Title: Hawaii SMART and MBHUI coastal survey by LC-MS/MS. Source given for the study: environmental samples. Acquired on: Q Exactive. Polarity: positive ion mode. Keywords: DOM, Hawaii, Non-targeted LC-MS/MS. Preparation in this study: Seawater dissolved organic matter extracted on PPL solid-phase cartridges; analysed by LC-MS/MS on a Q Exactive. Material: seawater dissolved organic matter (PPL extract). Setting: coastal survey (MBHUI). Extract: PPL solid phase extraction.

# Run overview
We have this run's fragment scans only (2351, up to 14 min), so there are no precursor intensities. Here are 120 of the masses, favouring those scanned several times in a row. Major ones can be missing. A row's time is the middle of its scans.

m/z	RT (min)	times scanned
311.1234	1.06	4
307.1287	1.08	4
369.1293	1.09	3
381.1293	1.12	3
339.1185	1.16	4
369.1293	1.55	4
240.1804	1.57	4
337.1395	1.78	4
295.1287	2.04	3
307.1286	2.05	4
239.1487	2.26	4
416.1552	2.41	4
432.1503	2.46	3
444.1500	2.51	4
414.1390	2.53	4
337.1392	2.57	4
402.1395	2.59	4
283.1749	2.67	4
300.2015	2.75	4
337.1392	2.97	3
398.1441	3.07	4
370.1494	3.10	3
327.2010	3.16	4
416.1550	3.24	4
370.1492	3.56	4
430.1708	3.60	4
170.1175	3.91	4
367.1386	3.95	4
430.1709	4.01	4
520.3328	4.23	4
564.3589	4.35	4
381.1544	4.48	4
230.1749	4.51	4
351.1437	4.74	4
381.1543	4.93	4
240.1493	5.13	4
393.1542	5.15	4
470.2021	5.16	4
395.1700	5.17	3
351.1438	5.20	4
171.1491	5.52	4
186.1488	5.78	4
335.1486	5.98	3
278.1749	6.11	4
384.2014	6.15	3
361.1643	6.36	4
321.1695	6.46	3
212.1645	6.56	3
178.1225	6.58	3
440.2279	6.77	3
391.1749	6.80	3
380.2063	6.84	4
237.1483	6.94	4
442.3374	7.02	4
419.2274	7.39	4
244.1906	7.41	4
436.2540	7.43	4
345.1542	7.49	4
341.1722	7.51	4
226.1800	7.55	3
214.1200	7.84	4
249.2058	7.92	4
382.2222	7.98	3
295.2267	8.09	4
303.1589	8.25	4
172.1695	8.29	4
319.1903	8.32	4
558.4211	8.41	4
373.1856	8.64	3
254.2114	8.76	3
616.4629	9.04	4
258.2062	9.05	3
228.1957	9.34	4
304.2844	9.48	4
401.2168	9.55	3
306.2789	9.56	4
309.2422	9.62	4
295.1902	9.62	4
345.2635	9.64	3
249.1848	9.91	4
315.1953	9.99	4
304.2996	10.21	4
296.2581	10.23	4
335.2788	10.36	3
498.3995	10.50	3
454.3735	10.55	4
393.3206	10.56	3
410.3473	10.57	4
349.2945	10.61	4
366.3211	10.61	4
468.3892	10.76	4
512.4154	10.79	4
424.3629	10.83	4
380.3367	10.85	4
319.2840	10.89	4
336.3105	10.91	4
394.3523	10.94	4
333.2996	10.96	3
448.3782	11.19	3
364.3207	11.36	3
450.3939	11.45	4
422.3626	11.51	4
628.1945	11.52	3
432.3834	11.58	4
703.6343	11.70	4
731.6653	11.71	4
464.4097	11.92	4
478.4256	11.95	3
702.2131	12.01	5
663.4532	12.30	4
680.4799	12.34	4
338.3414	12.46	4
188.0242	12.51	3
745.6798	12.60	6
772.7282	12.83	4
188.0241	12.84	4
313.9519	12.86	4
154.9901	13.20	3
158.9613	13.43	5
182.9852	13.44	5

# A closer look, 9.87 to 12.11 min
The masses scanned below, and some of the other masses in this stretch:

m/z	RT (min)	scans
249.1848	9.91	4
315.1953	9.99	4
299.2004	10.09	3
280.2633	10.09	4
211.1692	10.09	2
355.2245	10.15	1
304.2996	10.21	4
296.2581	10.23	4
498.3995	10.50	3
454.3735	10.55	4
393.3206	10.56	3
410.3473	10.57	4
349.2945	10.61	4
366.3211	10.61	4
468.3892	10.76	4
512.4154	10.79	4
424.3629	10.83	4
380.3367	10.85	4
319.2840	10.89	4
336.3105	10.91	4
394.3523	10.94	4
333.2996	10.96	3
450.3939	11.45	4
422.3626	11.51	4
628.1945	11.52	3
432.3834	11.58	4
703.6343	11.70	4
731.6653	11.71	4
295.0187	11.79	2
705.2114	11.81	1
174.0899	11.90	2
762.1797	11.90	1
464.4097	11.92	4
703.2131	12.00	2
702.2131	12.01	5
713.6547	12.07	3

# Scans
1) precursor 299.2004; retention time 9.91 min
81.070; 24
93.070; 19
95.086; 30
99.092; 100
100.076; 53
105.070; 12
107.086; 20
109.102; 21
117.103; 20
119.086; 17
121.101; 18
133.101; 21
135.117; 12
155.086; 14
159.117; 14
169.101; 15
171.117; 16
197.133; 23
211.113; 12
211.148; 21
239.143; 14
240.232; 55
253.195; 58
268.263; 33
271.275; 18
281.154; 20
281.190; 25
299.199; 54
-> Mass differences fit H2O to 281.190, CH2O2 to 253.195. Fragments with one fitting formula: 159.117 C12H15+, 155.086 C12H11+, 135.117 C10H15+, 133.101 C10H13+, 121.101 C9H13+, 119.086 C9H11+, 109.102 C8H13+, 107.086 C8H11+, 105.070 C8H9+, 99.092 C5H11N2+, 95.086 C7H11+, 93.070 C7H9+, 81.070 C6H9+.

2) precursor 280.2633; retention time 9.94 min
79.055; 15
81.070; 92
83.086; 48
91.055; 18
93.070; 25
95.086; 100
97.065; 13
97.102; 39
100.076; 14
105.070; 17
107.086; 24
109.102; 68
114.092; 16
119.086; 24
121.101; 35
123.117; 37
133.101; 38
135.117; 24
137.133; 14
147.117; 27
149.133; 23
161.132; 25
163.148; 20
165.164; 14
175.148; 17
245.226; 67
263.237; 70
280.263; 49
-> Likely the lipid FA 18:2 amide (C18H33NO, [M+H]+).
Peak assignments:
280.263 C18H34NO+ precursor
263.237 C18H31O+ (NH3 lost)
245.226 C18H29+ (H2O + NH3 lost)
165.164 C12H21+
163.148 C12H19+
149.133 C11H17+
147.117 C11H15+
137.133 C10H17+
135.117 C10H15+
133.101 C10H13+
123.117 C9H15+
121.101 C9H13+
119.086 C9H11+
114.092 C6H12NO+
109.102 C8H13+
107.086 C8H11+
105.070 C8H9+
100.076 C5H10NO+
97.102 C7H13+
97.065 C6H9O+
95.086 C7H11+
93.070 C7H9+
91.055 C7H7+
83.086 C6H11+
81.070 C6H9+
79.055 C6H7+

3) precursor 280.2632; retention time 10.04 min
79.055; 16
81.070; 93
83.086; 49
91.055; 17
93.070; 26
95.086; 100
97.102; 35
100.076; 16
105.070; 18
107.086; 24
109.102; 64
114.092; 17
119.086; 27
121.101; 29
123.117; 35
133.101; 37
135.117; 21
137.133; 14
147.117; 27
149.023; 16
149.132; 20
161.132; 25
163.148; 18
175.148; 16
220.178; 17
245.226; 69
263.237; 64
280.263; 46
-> Likely the lipid FA 18:2 amide (C18H33NO, [M+H]+).
Peak assignments:
280.263 C18H34NO+ precursor
263.237 C18H31O+ (NH3 lost)
245.226 C18H29+ (H2O + NH3 lost)
163.148 C12H19+
149.132 C11H17+
147.117 C11H15+
137.133 C10H17+
135.117 C10H15+
133.101 C10H13+
123.117 C9H15+
121.101 C9H13+
119.086 C9H11+
114.092 C6H12NO+
109.102 C8H13+
107.086 C8H11+
105.070 C8H9+
100.076 C5H10NO+
97.102 C7H13+
95.086 C7H11+
93.070 C7H9+
91.055 C7H7+
83.086 C6H11+
81.070 C6H9+
79.055 C6H7+

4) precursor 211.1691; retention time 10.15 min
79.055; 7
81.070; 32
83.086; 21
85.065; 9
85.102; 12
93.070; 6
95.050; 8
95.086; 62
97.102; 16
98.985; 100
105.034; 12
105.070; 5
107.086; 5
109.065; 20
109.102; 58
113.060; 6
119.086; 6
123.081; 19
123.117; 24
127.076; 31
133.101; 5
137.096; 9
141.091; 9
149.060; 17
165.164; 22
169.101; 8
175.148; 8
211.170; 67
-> Ion C13H23O2+, likely [M+H]+ of C13H22O2; structure open.
Peak assignments:
211.170 C13H23O2+ precursor
175.148 C13H19+ (2 H2O lost)
165.164 C12H21+ (CH2O2 lost)
141.091 C8H13O2+ (C5H10 lost)
137.096 C9H13O+ (C4H10O lost)
133.101 C10H13+
127.076 C7H11O2+ (C6H12 lost)
123.117 C9H15+ (C4H8O2 lost)
123.081 C8H11O+ (C5H12O lost)
113.060 C6H9O2+ (C7H14 lost)
109.102 C8H13+
109.065 C7H9O+
107.086 C8H11+
105.070 C8H9+
97.102 C7H13+
95.086 C7H11+
95.050 C6H7O+
93.070 C7H9+
85.102 C6H13+
85.065 C5H9O+
83.086 C6H11+
81.070 C6H9+
79.055 C6H7+

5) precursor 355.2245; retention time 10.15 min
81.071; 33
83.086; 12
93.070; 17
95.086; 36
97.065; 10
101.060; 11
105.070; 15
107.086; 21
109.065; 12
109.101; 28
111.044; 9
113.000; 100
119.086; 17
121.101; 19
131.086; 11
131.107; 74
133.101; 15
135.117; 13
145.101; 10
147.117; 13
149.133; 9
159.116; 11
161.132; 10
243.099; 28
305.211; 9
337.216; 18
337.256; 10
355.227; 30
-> Ion formula probably C23H31O3+.
Peak assignments:
355.227 C23H31O3+ precursor
305.211 C19H29O3+ (C4H2 lost)
161.132 C12H17+
159.116 C12H15+
149.133 C11H17+
147.117 C11H15+
145.101 C11H13+
135.117 C10H15+
133.101 C10H13+
131.107 C7H15O2+
131.086 C10H11+
121.101 C9H13+
119.086 C9H11+
111.044 C6H7O2+
109.101 C8H13+
109.065 C7H9O+
107.086 C8H11+
105.070 C8H9+
101.060 C5H9O2+
97.065 C6H9O+
95.086 C7H11+
93.070 C7H9+
83.086 C6H11+
81.071 C6H9+

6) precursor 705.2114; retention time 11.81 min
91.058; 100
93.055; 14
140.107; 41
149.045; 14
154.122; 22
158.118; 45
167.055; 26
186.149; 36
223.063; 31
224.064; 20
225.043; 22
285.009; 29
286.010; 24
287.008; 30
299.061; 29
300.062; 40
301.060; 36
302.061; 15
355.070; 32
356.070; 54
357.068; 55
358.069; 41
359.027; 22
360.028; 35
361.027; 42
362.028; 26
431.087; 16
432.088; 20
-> Fragments with one fitting formula: 158.118 C8H16NO2+, 149.045 C5H9O5+, 93.055 C3H9O3+.

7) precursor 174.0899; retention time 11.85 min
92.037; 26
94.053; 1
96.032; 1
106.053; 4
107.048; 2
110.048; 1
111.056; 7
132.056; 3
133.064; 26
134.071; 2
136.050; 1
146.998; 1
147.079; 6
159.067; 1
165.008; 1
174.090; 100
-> Mass differences fit HCN to 147.079. Fragments with one fitting formula: 159.067 C8H7N4+, 134.071 C7H8N3+, 132.056 C7H6N3+.

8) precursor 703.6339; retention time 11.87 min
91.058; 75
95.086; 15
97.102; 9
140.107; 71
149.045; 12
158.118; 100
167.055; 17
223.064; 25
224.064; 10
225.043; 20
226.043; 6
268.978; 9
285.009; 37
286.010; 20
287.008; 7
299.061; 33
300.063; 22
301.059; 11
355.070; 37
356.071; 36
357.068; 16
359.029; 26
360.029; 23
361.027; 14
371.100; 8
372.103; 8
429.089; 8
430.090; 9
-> Ion formula probably C44H83N2O4+. This ion alone may not settle the call.

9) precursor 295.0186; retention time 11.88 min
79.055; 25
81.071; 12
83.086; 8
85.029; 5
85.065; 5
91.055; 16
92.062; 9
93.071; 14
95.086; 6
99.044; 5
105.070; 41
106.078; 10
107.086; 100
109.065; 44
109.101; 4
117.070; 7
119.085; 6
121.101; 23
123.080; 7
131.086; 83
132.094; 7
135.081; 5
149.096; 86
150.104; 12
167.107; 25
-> Fragments with one fitting formula: 93.071 C7H9+, 91.055 C7H7+, 85.029 C4H5O2+, 83.086 C6H11+, 81.071 C6H9+, 79.055 C6H7+.

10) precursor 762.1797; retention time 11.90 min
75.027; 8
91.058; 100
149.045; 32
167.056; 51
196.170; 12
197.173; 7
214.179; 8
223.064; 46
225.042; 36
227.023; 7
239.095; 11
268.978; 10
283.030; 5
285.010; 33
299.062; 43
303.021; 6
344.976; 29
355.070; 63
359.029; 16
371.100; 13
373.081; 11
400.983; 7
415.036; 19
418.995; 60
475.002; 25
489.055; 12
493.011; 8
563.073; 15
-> Likely siloxane background ion.

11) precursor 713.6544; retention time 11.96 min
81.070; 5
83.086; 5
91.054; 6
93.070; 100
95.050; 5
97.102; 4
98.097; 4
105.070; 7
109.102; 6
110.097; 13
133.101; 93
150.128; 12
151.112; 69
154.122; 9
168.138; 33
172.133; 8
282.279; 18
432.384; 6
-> Formula candidates: C46H85N2O3+ 0.67. The first would be C46H84N2O3 as [M+H]+. If C46H85N2O3+: peaks explained: 432.384 C28H50NO2+, 172.133 C9H18NO2+, 168.138 C10H18NO+, 154.122 C9H16NO+, 151.112 C10H15O+, 150.128 C10H16N+, 133.101 C10H13+, 110.097 C7H12N+, 109.102 C8H13+, 105.070 C8H9+, 98.097 C6H12N+, 97.102 C7H13+, 95.050 C6H7O+, 93.070 C7H9+, 91.054 C7H7+, 83.086 C6H11+, 81.070 C6H9+.

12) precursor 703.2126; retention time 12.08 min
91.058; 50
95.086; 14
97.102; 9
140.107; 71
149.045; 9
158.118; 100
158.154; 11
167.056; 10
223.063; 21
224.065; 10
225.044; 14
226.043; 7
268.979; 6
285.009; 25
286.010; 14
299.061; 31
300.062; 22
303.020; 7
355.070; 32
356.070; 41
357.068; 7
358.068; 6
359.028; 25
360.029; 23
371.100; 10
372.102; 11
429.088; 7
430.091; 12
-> Likely siloxane background ion. A better scan would help confirm this.

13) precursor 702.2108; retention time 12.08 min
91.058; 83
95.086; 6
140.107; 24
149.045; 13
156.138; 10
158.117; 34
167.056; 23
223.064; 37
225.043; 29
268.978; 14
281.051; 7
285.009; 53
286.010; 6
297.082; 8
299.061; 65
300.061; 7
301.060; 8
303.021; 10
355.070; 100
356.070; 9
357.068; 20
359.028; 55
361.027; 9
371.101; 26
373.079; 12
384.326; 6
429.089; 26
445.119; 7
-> Likely siloxane background ion.

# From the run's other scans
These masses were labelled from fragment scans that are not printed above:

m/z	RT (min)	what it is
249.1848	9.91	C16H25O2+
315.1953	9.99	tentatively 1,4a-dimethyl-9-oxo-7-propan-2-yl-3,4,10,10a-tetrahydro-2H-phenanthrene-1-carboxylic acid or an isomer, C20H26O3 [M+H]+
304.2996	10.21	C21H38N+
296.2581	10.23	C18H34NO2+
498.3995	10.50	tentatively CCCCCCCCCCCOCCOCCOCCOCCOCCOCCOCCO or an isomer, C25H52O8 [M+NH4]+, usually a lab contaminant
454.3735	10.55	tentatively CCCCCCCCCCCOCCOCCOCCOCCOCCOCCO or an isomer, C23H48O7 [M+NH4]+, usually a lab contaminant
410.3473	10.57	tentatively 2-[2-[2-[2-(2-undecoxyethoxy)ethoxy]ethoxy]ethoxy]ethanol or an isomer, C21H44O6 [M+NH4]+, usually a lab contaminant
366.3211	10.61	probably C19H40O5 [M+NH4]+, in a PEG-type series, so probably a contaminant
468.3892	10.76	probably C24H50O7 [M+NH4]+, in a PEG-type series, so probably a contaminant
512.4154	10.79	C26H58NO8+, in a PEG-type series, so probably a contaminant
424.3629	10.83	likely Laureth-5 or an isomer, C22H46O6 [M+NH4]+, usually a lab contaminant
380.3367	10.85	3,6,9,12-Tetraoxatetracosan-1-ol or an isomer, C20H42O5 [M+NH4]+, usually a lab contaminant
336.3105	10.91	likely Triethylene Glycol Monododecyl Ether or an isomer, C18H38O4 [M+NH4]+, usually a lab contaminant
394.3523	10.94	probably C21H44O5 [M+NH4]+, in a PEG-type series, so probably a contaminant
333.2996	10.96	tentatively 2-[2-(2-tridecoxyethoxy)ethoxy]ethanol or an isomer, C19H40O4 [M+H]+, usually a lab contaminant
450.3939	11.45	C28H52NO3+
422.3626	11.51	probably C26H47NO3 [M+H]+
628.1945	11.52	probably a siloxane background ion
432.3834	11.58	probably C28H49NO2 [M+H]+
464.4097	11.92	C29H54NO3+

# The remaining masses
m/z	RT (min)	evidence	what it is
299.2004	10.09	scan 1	unknown
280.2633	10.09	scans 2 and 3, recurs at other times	likely FA 18:2 amide, C18H33NO [M+H]+ (perhaps background, or a peak's tail)
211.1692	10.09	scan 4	probably C13H22O2 [M+H]+
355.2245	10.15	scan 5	tentatively C23H31O3+
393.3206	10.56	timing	probably [M+H]+ of the molecule that gives 410.3473 (C21H44O6), usually a lab contaminant
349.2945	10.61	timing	probably [M+H]+ of the molecule that gives 366.3211 (C19H40O5), in a PEG-type series, so probably a contaminant
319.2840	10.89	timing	probably [M+H]+ of the molecule that gives 336.3105 (likely Triethylene Glycol Monododecyl Ether or an isomer), usually a lab contaminant
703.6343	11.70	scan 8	tentatively C44H83N2O4+
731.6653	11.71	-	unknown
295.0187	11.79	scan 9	unknown
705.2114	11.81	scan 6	unknown
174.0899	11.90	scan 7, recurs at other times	unknown (perhaps background, or a peak's tail)
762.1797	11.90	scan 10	probably a siloxane background ion
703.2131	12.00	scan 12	probably a siloxane background ion
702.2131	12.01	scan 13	probably a siloxane background ion
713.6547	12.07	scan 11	unknown

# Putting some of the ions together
- At 10.57 min, 2 masses probably come from one molecule, tentatively 2-[2-[2-[2-(2-undecoxyethoxy)ethoxy]ethoxy]ethoxy]ethanol or an isomer (C21H44O6), usually a lab contaminant: 410.3473 [M+NH4]+ and 393.3206 [M+H]+.
- At 10.61 min, 2 masses probably come from one molecule, C19H40O5, in a PEG-type series, so probably a contaminant: 366.3211 [M+NH4]+ and 349.2945 [M+H]+.
- At 10.91 min, 2 masses probably come from one molecule, likely Triethylene Glycol Monododecyl Ether or an isomer (C18H38O4), usually a lab contaminant: 336.3105 [M+NH4]+ and 319.2840 [M+H]+.